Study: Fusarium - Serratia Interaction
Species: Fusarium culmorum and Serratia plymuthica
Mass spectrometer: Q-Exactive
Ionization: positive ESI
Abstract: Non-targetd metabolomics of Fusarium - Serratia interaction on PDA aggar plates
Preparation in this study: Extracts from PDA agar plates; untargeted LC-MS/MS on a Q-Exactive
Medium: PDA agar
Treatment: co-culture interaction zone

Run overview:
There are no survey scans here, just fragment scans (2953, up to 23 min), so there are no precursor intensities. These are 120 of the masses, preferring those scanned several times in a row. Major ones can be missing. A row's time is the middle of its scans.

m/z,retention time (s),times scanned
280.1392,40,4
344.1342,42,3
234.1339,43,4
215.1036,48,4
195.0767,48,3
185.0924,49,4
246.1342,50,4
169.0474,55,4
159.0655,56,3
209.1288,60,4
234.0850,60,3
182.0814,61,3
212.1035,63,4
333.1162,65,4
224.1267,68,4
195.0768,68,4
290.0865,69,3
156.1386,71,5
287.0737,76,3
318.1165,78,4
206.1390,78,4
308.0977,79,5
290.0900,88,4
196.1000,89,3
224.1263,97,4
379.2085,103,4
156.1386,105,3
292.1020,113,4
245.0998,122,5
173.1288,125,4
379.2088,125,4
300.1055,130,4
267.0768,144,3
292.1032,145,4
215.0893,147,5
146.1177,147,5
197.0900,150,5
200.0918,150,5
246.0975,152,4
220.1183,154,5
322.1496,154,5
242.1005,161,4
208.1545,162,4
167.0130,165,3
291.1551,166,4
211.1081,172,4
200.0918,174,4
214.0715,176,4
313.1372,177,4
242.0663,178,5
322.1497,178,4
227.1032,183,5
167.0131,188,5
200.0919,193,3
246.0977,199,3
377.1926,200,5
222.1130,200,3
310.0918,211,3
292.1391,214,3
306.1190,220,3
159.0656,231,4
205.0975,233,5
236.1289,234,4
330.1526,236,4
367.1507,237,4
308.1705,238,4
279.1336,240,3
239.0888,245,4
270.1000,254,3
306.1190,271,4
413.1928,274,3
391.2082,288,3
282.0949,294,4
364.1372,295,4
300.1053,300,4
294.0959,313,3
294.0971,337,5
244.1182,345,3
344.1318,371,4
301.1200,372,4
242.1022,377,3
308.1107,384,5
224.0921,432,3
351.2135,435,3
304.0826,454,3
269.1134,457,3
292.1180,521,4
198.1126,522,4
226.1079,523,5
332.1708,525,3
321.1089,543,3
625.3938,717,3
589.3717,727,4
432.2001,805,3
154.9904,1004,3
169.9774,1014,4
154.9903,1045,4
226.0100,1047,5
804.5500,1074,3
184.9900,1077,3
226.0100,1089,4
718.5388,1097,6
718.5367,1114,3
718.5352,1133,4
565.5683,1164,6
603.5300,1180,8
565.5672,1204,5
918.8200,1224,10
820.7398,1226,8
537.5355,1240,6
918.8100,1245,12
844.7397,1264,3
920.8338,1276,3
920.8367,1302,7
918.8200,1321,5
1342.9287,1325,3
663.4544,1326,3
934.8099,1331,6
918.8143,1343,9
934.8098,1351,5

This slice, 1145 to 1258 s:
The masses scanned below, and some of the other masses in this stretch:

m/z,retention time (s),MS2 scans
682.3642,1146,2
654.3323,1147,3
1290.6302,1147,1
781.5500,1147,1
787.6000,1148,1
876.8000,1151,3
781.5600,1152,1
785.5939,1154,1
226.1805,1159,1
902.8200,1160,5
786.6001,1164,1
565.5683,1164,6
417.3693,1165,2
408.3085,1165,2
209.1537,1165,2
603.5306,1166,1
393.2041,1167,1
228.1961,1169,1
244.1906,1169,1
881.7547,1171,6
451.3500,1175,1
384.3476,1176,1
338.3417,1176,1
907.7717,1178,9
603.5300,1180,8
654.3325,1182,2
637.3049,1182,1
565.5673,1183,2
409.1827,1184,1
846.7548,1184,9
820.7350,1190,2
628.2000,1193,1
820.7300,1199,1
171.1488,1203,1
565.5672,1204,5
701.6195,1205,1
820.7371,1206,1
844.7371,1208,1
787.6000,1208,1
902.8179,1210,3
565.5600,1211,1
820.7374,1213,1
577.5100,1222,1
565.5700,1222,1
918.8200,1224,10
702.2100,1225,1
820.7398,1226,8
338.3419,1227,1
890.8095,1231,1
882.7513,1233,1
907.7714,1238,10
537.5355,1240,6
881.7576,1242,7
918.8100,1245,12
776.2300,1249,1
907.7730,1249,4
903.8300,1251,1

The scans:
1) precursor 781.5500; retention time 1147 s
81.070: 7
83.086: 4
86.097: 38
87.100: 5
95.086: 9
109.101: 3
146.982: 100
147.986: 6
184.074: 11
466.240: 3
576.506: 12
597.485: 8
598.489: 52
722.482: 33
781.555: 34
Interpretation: Fragments with one fitting formula: 95.086 C7H11+, 86.097 C5H12N+, 81.070 C6H9+. Formula: undetermined. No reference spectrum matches.

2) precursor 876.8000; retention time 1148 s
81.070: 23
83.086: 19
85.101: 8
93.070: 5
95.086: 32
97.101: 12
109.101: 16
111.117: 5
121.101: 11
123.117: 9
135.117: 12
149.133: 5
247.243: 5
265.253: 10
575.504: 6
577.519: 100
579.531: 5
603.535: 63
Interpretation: Level 3: TG 52:2 | C55H102O6 | [M+NH4]+.
Assigned peaks:
- m/z 603.535 C39H71O4+
- m/z 577.519 C37H69O4+
- m/z 575.504 C37H67O4+
- m/z 265.253 C18H33O+
- m/z 247.243 C18H31+
- m/z 149.133 C11H17+
- m/z 135.117 C10H15+
- m/z 123.117 C9H15+
- m/z 121.101 C9H13+
- m/z 111.117 C8H15+
- m/z 109.101 C8H13+
- m/z 97.101 C7H13+
- m/z 95.086 C7H11+
- m/z 93.070 C7H9+
- m/z 85.101 C6H13+
- m/z 83.086 C6H11+
- m/z 81.070 C6H9+

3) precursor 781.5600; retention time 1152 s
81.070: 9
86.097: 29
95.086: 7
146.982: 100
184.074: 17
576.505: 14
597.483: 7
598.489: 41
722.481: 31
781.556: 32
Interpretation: Fragments with one fitting formula: 95.086 C7H11+, 86.097 C5H12N+, 81.070 C6H9+. Formula: undetermined. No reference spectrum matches.

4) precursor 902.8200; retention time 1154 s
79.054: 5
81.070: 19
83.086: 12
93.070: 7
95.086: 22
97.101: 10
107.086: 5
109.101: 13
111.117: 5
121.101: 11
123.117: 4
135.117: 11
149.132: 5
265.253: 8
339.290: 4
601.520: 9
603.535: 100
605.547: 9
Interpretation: Level 3: TG 54:3 | C57H104O6 | [M+NH4]+. Sum composition; the individual chains are not resolved.
Assigned peaks:
- m/z 605.547 C39H73O4+
- m/z 603.535 C39H71O4+
- m/z 601.520 C39H69O4+
- m/z 339.290 C21H39O3+
- m/z 265.253 C18H33O+
- m/z 149.132 C11H17+
- m/z 135.117 C10H15+
- m/z 123.117 C9H15+
- m/z 121.101 C9H13+
- m/z 111.117 C8H15+
- m/z 109.101 C8H13+
- m/z 107.086 C8H11+
- m/z 97.101 C7H13+
- m/z 95.086 C7H11+
- m/z 93.070 C7H9+
- m/z 83.086 C6H11+
- m/z 81.070 C6H9+
- m/z 79.054 C6H7+

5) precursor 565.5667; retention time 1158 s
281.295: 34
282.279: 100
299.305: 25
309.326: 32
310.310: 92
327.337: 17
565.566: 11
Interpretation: Tentatively N-[2-(hexadecanoylamino)ethyl]octadecanamide, CCCCCCCCCCCCCCCCCC(=O)NCCNC(=O)CCCCCCCCCCCCCCC or a related isomer (C36H72N2O2, [M+H]+). Estimated probability 0.51. Likely class: Fatty Acyls.
Assigned peaks:
- m/z 565.566 C36H73N2O2+ (precursor)
- m/z 327.337 C20H43N2O+
- m/z 310.310 C20H40NO+
- m/z 309.326 C20H41N2+
- m/z 299.305 C18H39N2O+
- m/z 282.279 C18H36NO+
- m/z 281.295 C18H37N2+

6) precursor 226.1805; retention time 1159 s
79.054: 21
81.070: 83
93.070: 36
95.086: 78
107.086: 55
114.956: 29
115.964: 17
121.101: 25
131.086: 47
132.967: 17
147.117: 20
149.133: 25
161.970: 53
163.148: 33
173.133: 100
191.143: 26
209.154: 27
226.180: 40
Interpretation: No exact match. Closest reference: Brassylic acid, O=C(O)CCCCCCCCCCCC(=O)O ([M+H-H2O]+ 227.1642), shifted by -0.9840 (+HN -O). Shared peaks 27, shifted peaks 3. That gives C13H24NO2+. The scaffold is a hypothesis.
Assigned peaks:
- m/z 226.180 C13H24NO2+ (precursor)
- m/z 209.154 C13H21O2+ (loss of NH3)
- m/z 191.143 C13H19O+ (loss of H2O + NH3)
- m/z 173.133 C13H17+ (loss of 2 H2O + NH3)
- m/z 163.148 C12H19+ (loss of CH5NO2)
- m/z 149.133 C11H17+ (loss of C2H7NO2)
- m/z 147.117 C11H15+
- m/z 131.086 C10H11+
- m/z 121.101 C9H13+
- m/z 107.086 C8H11+
- m/z 95.086 C7H11+
- m/z 93.070 C7H9+
- m/z 81.070 C6H9+
- m/z 79.054 C6H7+

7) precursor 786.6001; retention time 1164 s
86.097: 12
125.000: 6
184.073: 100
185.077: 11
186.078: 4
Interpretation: PC 36:2, C44H84NO8P, [M+H]+; phosphatidylcholine by its class-specific fragments.
Assigned peaks:
- m/z 184.073 C5H15NO4P+
- m/z 125.000 C2H6O4P+
- m/z 86.097 C5H12N+

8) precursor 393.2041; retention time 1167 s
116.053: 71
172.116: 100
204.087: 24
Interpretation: Likely formula C18H36N2OS3 ([M+H]+, ion C18H37N2OS3+). Estimated probability 0.76.
Structure candidates for C18H36N2OS3 [M+H]+, most likely first:
- CCCCN(CCCC)C(=O)SSC(=S)N(CCCC)CCCC (in silico) (10%)
- CCCCN(CCCC)C(=S)S(=O)C(=S)N(CCCC)CCCC (in silico) (5%)
- other (85%)
Assigned peaks:
- m/z 204.087 C9H18NS2+
- m/z 172.116 C9H18NS+
- m/z 116.053 C5H10NS+

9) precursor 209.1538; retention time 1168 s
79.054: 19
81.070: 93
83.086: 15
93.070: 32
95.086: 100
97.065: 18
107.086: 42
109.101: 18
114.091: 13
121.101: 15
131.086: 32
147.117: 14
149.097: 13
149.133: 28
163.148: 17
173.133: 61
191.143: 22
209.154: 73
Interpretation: Composition C13H21O2+; not identified further. Estimated probability 1.00.
Assigned peaks:
- m/z 209.154 C13H21O2+ (precursor)
- m/z 191.143 C13H19O+ (loss of H2O)
- m/z 173.133 C13H17+ (loss of 2 H2O)
- m/z 163.148 C12H19+ (loss of CH2O2)
- m/z 149.133 C11H17+ (loss of C2H4O2)
- m/z 149.097 C10H13O+ (loss of C3H8O)
- m/z 147.117 C11H15+ (loss of C2H6O2)
- m/z 131.086 C10H11+
- m/z 121.101 C9H13+ (loss of C4H8O2)
- m/z 109.101 C8H13+
- m/z 107.086 C8H11+
- m/z 97.065 C6H9O+
- m/z 95.086 C7H11+
- m/z 93.070 C7H9+
- m/z 83.086 C6H11+
- m/z 81.070 C6H9+
- m/z 79.054 C6H7+

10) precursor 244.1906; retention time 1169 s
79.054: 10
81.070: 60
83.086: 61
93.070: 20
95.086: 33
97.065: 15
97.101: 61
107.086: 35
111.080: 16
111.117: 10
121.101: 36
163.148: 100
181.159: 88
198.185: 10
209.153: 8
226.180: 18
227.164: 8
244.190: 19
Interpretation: Composition C13H26NO3+; not identified further. Estimated probability 1.00.
Assigned peaks:
- m/z 244.190 C13H26NO3+ (precursor)
- m/z 227.164 C13H23O3+ (loss of NH3)
- m/z 226.180 C13H24NO2+ (loss of H2O)
- m/z 209.153 C13H21O2+ (loss of H2O + NH3)
- m/z 198.185 C12H24NO+ (loss of CH2O2)
- m/z 181.159 C12H21O+ (loss of CH5NO2)
- m/z 163.148 C12H19+
- m/z 121.101 C9H13+
- m/z 111.117 C8H15+
- m/z 111.080 C7H11O+
- m/z 107.086 C8H11+
- m/z 97.101 C7H13+
- m/z 97.065 C6H9O+
- m/z 95.086 C7H11+
- m/z 93.070 C7H9+
- m/z 83.086 C6H11+
- m/z 81.070 C6H9+
- m/z 79.054 C6H7+

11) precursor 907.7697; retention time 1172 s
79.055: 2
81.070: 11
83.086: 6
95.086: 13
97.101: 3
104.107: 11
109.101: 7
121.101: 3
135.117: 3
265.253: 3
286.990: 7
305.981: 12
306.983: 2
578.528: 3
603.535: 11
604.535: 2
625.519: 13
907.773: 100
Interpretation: Best ion formula, uncertain: C57H104NaO6+. Estimated probability 0.51. Likely class: Glycerolipids.
Assigned peaks:
- m/z 907.773 C57H104NaO6+ (precursor)
- m/z 265.253 C18H33O+
- m/z 135.117 C10H15+
- m/z 121.101 C9H13+
- m/z 109.101 C8H13+
- m/z 97.101 C7H13+
- m/z 95.086 C7H11+
- m/z 83.086 C6H11+
- m/z 81.070 C6H9+
- m/z 79.055 C6H7+

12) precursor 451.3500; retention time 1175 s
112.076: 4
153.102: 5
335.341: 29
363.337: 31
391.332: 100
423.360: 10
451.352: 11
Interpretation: Composition C26H47N2O4+; not identified further. Estimated probability 0.95. Likely class: Carboxylic acids and derivatives.
Assigned peaks:
- m/z 451.352 C26H47N2O4+ (precursor)
- m/z 423.360 C25H47N2O3+ (loss of CO)
- m/z 391.332 C24H43N2O2+ (loss of C2H4O2)
- m/z 363.337 C23H43N2O+ (loss of C3H4O3)
- m/z 335.341 C22H43N2+
- m/z 153.102 C8H13N2O+
- m/z 112.076 C6H10NO+

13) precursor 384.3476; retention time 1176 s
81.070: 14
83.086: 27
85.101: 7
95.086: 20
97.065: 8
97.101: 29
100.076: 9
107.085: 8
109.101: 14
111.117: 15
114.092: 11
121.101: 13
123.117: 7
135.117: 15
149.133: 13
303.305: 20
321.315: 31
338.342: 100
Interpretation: Likely formula C23H45NO3 ([M+H]+, ion C23H46NO3+). Estimated probability 0.98.
Structure candidates for C23H45NO3 [M+H]+, most likely first:
- 23-amino-23-oxotricosanoic acid, NC(=O)CCCCCCCCCCCCCCCCCCCCCC(=O)O (14%)
- other (86%)
Assigned peaks:
- m/z 338.342 C22H44NO+ (loss of CH2O2)
- m/z 321.315 C22H41O+ (loss of CH5NO2)
- m/z 303.305 C22H39+
- m/z 149.133 C11H17+
- m/z 135.117 C10H15+
- m/z 123.117 C9H15+
- m/z 121.101 C9H13+
- m/z 114.092 C6H12NO+
- m/z 111.117 C8H15+
- m/z 109.101 C8H13+
- m/z 107.085 C8H11+
- m/z 100.076 C5H10NO+
- m/z 97.101 C7H13+
- m/z 97.065 C6H9O+
- m/z 95.086 C7H11+
- m/z 85.101 C6H13+
- m/z 83.086 C6H11+
- m/z 81.070 C6H9+

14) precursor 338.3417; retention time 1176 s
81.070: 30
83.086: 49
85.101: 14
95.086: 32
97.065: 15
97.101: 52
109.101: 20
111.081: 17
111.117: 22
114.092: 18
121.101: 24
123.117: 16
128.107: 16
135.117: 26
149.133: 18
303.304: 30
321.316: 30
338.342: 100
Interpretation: Composition C22H44NO+; not identified further. Estimated probability 1.00. Likely class: Fatty Acyls.
Assigned peaks:
- m/z 338.342 C22H44NO+ (precursor)
- m/z 321.316 C22H41O+ (loss of NH3)
- m/z 303.304 C22H39+ (loss of H2O + NH3)
- m/z 149.133 C11H17+
- m/z 135.117 C10H15+
- m/z 128.107 C7H14NO+
- m/z 123.117 C9H15+
- m/z 121.101 C9H13+
- m/z 114.092 C6H12NO+
- m/z 111.117 C8H15+
- m/z 111.081 C7H11O+
- m/z 109.101 C8H13+
- m/z 97.101 C7H13+
- m/z 97.065 C6H9O+
- m/z 95.086 C7H11+
- m/z 85.101 C6H13+
- m/z 83.086 C6H11+
- m/z 81.070 C6H9+

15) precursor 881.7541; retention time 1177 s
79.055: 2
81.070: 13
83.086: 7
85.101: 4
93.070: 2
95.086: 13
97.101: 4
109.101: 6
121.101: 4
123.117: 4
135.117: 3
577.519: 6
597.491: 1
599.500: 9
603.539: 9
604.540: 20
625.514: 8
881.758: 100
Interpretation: Likely formula C55H102O6 ([M+Na]+, ion C55H102NaO6+). Estimated probability 0.82. Likely class: Glycerolipids. This scan alone may not settle the call.
Assigned peaks:
- m/z 881.758 C55H102NaO6+ (precursor)
- m/z 625.514 C39H70NaO4+
- m/z 603.539 C39H71O4+
- m/z 599.500 C37H68NaO4+
- m/z 135.117 C10H15+
- m/z 123.117 C9H15+
- m/z 121.101 C9H13+
- m/z 109.101 C8H13+
- m/z 97.101 C7H13+
- m/z 95.086 C7H11+
- m/z 93.070 C7H9+
- m/z 85.101 C6H13+
- m/z 83.086 C6H11+
- m/z 81.070 C6H9+
- m/z 79.055 C6H7+

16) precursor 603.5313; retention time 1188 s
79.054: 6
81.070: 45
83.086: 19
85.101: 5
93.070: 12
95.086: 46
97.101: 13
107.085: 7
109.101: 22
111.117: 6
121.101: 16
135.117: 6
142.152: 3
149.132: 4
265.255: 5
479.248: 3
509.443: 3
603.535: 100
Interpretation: Likely formula C39H72O5 ([M+H-H2O]+, ion C39H71O4+). Estimated probability 0.97. Likely class: Glycerolipids.
Assigned peaks:
- m/z 603.535 C39H71O4+ (precursor)
- m/z 149.132 C11H17+
- m/z 135.117 C10H15+
- m/z 121.101 C9H13+
- m/z 111.117 C8H15+
- m/z 109.101 C8H13+
- m/z 107.085 C8H11+
- m/z 97.101 C7H13+
- m/z 95.086 C7H11+
- m/z 93.070 C7H9+
- m/z 85.101 C6H13+
- m/z 83.086 C6H11+
- m/z 81.070 C6H9+
- m/z 79.054 C6H7+

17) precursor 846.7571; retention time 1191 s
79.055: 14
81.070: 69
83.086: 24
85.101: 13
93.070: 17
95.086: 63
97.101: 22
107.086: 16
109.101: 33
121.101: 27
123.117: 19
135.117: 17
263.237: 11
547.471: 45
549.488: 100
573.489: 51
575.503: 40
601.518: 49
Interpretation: Lipid: TG 50:3 (C53H96O6, [M+NH4]+). Only the total of carbons and double bonds is known.
Assigned peaks:
- m/z 601.518 C39H69O4+
- m/z 575.503 C37H67O4+
- m/z 573.489 C37H65O4+
- m/z 549.488 C35H65O4+
- m/z 547.471 C35H63O4+
- m/z 263.237 C18H31O+
- m/z 135.117 C10H15+
- m/z 123.117 C9H15+
- m/z 121.101 C9H13+
- m/z 109.101 C8H13+
- m/z 107.086 C8H11+
- m/z 97.101 C7H13+
- m/z 95.086 C7H11+
- m/z 93.070 C7H9+
- m/z 85.101 C6H13+
- m/z 83.086 C6H11+
- m/z 81.070 C6H9+
- m/z 79.055 C6H7+

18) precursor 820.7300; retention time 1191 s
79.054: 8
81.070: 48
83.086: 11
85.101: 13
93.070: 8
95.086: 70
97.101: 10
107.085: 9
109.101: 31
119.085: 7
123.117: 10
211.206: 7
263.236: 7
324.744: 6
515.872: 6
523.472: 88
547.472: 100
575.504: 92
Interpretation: Fragments with one fitting formula: 123.117 C9H15+, 119.085 C9H11+, 109.101 C8H13+, 107.085 C8H11+, 97.101 C7H13+, 95.086 C7H11+, 93.070 C7H9+, 85.101 C6H13+, 83.086 C6H11+, 81.070 C6H9+, 79.054 C6H7+. Formula: undetermined. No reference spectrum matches.

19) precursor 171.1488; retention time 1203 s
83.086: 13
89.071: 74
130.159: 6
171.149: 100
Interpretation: Likely formula C9H18N2O ([M+H]+, ion C9H19N2O+). Estimated probability 0.87.
Assigned peaks:
- m/z 171.149 C9H19N2O+ (precursor)
- m/z 89.071 C3H9N2O+ (loss of C6H10)
- m/z 83.086 C6H11+ (loss of C3H8N2O)

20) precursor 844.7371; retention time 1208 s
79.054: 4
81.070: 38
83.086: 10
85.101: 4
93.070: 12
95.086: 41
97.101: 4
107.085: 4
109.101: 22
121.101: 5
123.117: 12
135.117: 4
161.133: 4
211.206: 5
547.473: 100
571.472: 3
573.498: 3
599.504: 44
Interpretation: [M+NH4]+ of TG 50:4, C53H94O6 (rule-based lipid annotation).
Assigned peaks:
- m/z 599.504 C39H67O4+
- m/z 547.473 C35H63O4+
- m/z 211.206 C14H27O+
- m/z 135.117 C10H15+
- m/z 123.117 C9H15+
- m/z 121.101 C9H13+
- m/z 109.101 C8H13+
- m/z 95.086 C7H11+
- m/z 93.070 C7H9+
- m/z 85.101 C6H13+
- m/z 83.086 C6H11+
- m/z 81.070 C6H9+

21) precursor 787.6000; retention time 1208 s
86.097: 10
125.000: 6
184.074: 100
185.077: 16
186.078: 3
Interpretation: Best ion formula, uncertain: C44H85NO8P+. The selected precursor is its M+1 isotope peak. Estimated probability 0.53.

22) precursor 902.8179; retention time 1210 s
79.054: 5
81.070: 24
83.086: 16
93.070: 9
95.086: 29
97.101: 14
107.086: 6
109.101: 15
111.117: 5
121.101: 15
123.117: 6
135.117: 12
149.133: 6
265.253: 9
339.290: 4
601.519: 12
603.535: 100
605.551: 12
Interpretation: triacylglycerol; TG 54:3; C57H104O6; [M+NH4]+.
Assigned peaks:
- m/z 605.551 C39H73O4+
- m/z 603.535 C39H71O4+
- m/z 601.519 C39H69O4+
- m/z 265.253 C18H33O+
- m/z 149.133 C11H17+
- m/z 135.117 C10H15+
- m/z 123.117 C9H15+
- m/z 121.101 C9H13+
- m/z 111.117 C8H15+
- m/z 109.101 C8H13+
- m/z 107.086 C8H11+
- m/z 97.101 C7H13+
- m/z 95.086 C7H11+
- m/z 93.070 C7H9+
- m/z 83.086 C6H11+
- m/z 81.070 C6H9+
- m/z 79.054 C6H7+

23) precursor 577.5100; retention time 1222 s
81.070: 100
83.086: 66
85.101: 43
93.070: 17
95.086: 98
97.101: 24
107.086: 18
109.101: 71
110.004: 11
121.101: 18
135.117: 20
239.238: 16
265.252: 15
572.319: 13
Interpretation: Fragments with one fitting formula: 135.117 C10H15+, 121.101 C9H13+, 109.101 C8H13+, 107.086 C8H11+, 97.101 C7H13+, 95.086 C7H11+, 93.070 C7H9+, 85.101 C6H13+, 83.086 C6H11+, 81.070 C6H9+. Formula candidates: C39H65N2O+ 0.50. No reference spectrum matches.

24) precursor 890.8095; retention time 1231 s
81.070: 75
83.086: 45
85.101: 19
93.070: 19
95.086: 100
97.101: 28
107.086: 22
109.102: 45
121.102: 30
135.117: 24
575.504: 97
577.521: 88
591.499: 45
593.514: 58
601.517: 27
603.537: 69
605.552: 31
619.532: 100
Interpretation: Fragments with one fitting formula: 135.117 C10H15+, 121.102 C9H13+, 109.102 C8H13+, 107.086 C8H11+, 97.101 C7H13+, 95.086 C7H11+, 93.070 C7H9+, 85.101 C6H13+, 83.086 C6H11+, 81.070 C6H9+. Formula: undetermined. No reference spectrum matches.

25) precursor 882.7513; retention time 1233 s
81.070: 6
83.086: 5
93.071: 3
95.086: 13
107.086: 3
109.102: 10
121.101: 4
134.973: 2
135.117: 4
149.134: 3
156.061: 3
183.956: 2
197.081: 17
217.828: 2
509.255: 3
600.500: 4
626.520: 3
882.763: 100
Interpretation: Fragments with one fitting formula: 135.117 C10H15+, 121.101 C9H13+, 109.102 C8H13+, 107.086 C8H11+, 95.086 C7H11+, 93.071 C7H9+, 83.086 C6H11+, 81.070 C6H9+. Formula: undetermined. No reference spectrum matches.

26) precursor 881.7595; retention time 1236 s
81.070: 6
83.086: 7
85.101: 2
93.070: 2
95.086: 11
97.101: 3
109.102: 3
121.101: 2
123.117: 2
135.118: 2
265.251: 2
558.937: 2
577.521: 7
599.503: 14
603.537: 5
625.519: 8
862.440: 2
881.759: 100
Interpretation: Likely formula C55H102O6 ([M+Na]+, ion C55H102NaO6+). Estimated probability 0.87. Likely class: Glycerolipids.
Assigned peaks:
- m/z 881.759 C55H102NaO6+ (precursor)
- m/z 625.519 C39H70NaO4+
- m/z 603.537 C39H71O4+
- m/z 265.251 C16H34NaO+
- m/z 135.118 C10H15+
- m/z 123.117 C9H15+
- m/z 121.101 C9H13+
- m/z 109.102 C8H13+
- m/z 97.101 C7H13+
- m/z 95.086 C7H11+
- m/z 93.070 C7H9+
- m/z 85.101 C6H13+
- m/z 83.086 C6H11+
- m/z 81.070 C6H9+

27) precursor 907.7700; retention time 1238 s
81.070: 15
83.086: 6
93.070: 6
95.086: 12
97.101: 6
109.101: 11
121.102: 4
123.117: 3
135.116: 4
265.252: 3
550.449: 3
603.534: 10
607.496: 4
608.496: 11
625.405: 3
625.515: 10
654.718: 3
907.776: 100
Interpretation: Best ion formula, uncertain: C57H104NaO6+. Estimated probability 0.69. Likely class: Glycerolipids.
Assigned peaks:
- m/z 907.776 C57H104NaO6+ (precursor)
- m/z 625.515 C39H70NaO4+
- m/z 607.496 C37H67O6+
- m/z 265.252 C18H33O+
- m/z 135.116 C10H15+
- m/z 123.117 C9H15+
- m/z 121.102 C9H13+
- m/z 109.101 C8H13+
- m/z 97.101 C7H13+
- m/z 95.086 C7H11+
- m/z 93.070 C7H9+
- m/z 83.086 C6H11+
- m/z 81.070 C6H9+

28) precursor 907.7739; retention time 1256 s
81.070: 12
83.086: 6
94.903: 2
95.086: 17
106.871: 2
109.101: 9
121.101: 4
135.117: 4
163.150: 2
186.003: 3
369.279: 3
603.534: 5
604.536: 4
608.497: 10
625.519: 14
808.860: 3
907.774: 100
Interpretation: Likely formula C57H104O6 ([M+Na]+, ion C57H104NaO6+). Estimated probability 0.90. Likely class: Glycerolipids.
Assigned peaks:
- m/z 907.774 C57H104NaO6+ (precursor)
- m/z 135.117 C10H15+
- m/z 121.101 C9H13+
- m/z 109.101 C8H13+
- m/z 95.086 C7H11+
- m/z 83.086 C6H11+
- m/z 81.070 C6H9+

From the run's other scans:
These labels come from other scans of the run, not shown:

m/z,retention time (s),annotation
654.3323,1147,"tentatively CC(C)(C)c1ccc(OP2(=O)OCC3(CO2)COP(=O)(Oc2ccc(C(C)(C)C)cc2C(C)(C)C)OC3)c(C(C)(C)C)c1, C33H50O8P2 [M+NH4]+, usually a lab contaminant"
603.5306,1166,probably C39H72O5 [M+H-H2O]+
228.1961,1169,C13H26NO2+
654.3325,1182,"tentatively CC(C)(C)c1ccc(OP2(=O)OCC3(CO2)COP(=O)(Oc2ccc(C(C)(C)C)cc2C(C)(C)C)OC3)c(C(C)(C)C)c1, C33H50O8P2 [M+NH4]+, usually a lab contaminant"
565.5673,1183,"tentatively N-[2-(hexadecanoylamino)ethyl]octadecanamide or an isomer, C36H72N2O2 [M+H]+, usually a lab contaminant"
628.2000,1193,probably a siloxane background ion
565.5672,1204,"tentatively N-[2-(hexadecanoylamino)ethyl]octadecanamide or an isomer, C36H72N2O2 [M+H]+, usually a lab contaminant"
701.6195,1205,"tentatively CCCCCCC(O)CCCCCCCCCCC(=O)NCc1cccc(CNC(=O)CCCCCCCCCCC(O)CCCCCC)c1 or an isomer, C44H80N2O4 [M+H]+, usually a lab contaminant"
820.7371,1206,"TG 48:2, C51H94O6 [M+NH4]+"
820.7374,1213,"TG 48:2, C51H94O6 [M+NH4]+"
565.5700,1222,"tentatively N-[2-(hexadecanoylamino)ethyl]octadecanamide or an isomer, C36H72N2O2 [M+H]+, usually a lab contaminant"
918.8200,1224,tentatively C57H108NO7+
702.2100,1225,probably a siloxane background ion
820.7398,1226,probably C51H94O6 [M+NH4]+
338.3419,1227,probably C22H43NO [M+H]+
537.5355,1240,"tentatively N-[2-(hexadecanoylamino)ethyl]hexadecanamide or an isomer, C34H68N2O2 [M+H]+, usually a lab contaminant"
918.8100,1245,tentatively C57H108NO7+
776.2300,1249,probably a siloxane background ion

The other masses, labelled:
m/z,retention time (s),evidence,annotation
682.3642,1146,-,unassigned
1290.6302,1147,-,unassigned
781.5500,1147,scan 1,unassigned
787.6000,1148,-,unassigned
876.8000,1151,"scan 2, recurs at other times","TG 52:2, C55H102O6 [M+NH4]+ (perhaps background, or a peak's tail)"
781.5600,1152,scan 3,unassigned
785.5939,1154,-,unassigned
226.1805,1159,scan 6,C13H24NO2+
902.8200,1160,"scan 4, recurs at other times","TG 54:3, C57H104O6 [M+NH4]+ (perhaps background, or a peak's tail)"
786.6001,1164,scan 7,"PC 36:2, C44H84NO8P [M+H]+"
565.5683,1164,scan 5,"tentatively N-[2-(hexadecanoylamino)ethyl]octadecanamide or an isomer, C36H72N2O2 [M+H]+, usually a lab contaminant"
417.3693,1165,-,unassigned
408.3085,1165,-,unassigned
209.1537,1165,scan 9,C13H21O2+
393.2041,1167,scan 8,probably C18H36N2OS3 [M+H]+
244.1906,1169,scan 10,C13H26NO3+
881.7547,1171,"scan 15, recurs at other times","probably C55H102O6 [M+Na]+ (perhaps background, or a peak's tail)"
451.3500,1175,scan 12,C26H47N2O4+
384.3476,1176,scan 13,probably C23H45NO3 [M+H]+
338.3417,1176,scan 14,C22H44NO+
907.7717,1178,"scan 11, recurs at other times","tentatively C57H104NaO6+ (perhaps background, or a peak's tail)"
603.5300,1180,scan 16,probably C39H72O5 [M+H-H2O]+
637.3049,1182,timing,"probably [M+H]+ of the molecule that gives 654.3325 (C33H50O8P2), usually a lab contaminant"
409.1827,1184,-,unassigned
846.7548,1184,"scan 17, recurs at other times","TG 50:3, C53H96O6 [M+NH4]+ (perhaps background, or a peak's tail)"
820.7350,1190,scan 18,unassigned
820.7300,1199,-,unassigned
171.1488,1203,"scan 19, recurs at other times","probably C9H18N2O [M+H]+ (perhaps background, or a peak's tail)"
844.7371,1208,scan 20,"TG 50:4, C53H94O6 [M+NH4]+"
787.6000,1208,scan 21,perhaps an isotope peak of C44H85NO8P+
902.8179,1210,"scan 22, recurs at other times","TG 54:3, C57H104O6 [M+NH4]+ (perhaps background, or a peak's tail)"
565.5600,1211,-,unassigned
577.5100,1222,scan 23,unassigned
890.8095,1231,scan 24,unassigned
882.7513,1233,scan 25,unassigned
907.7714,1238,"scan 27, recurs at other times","tentatively C57H104NaO6+ (perhaps background, or a peak's tail)"
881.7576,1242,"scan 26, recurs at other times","probably C55H102O6 [M+Na]+ (perhaps background, or a peak's tail)"
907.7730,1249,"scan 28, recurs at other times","probably C57H104O6 [M+Na]+ (perhaps background, or a peak's tail)"
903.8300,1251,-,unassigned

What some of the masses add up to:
- At 1182 s, 2 masses probably come from one molecule, tentatively CC(C)(C)c1ccc(OP2(=O)OCC3(CO2)COP(=O)(Oc2ccc(C(C)(C)C)cc2C(C)(C)C)OC3)c(C(C)(C)C)c1 (C33H50O8P2), usually a lab contaminant: 654.3325 [M+NH4]+ and 637.3049 [M+H]+.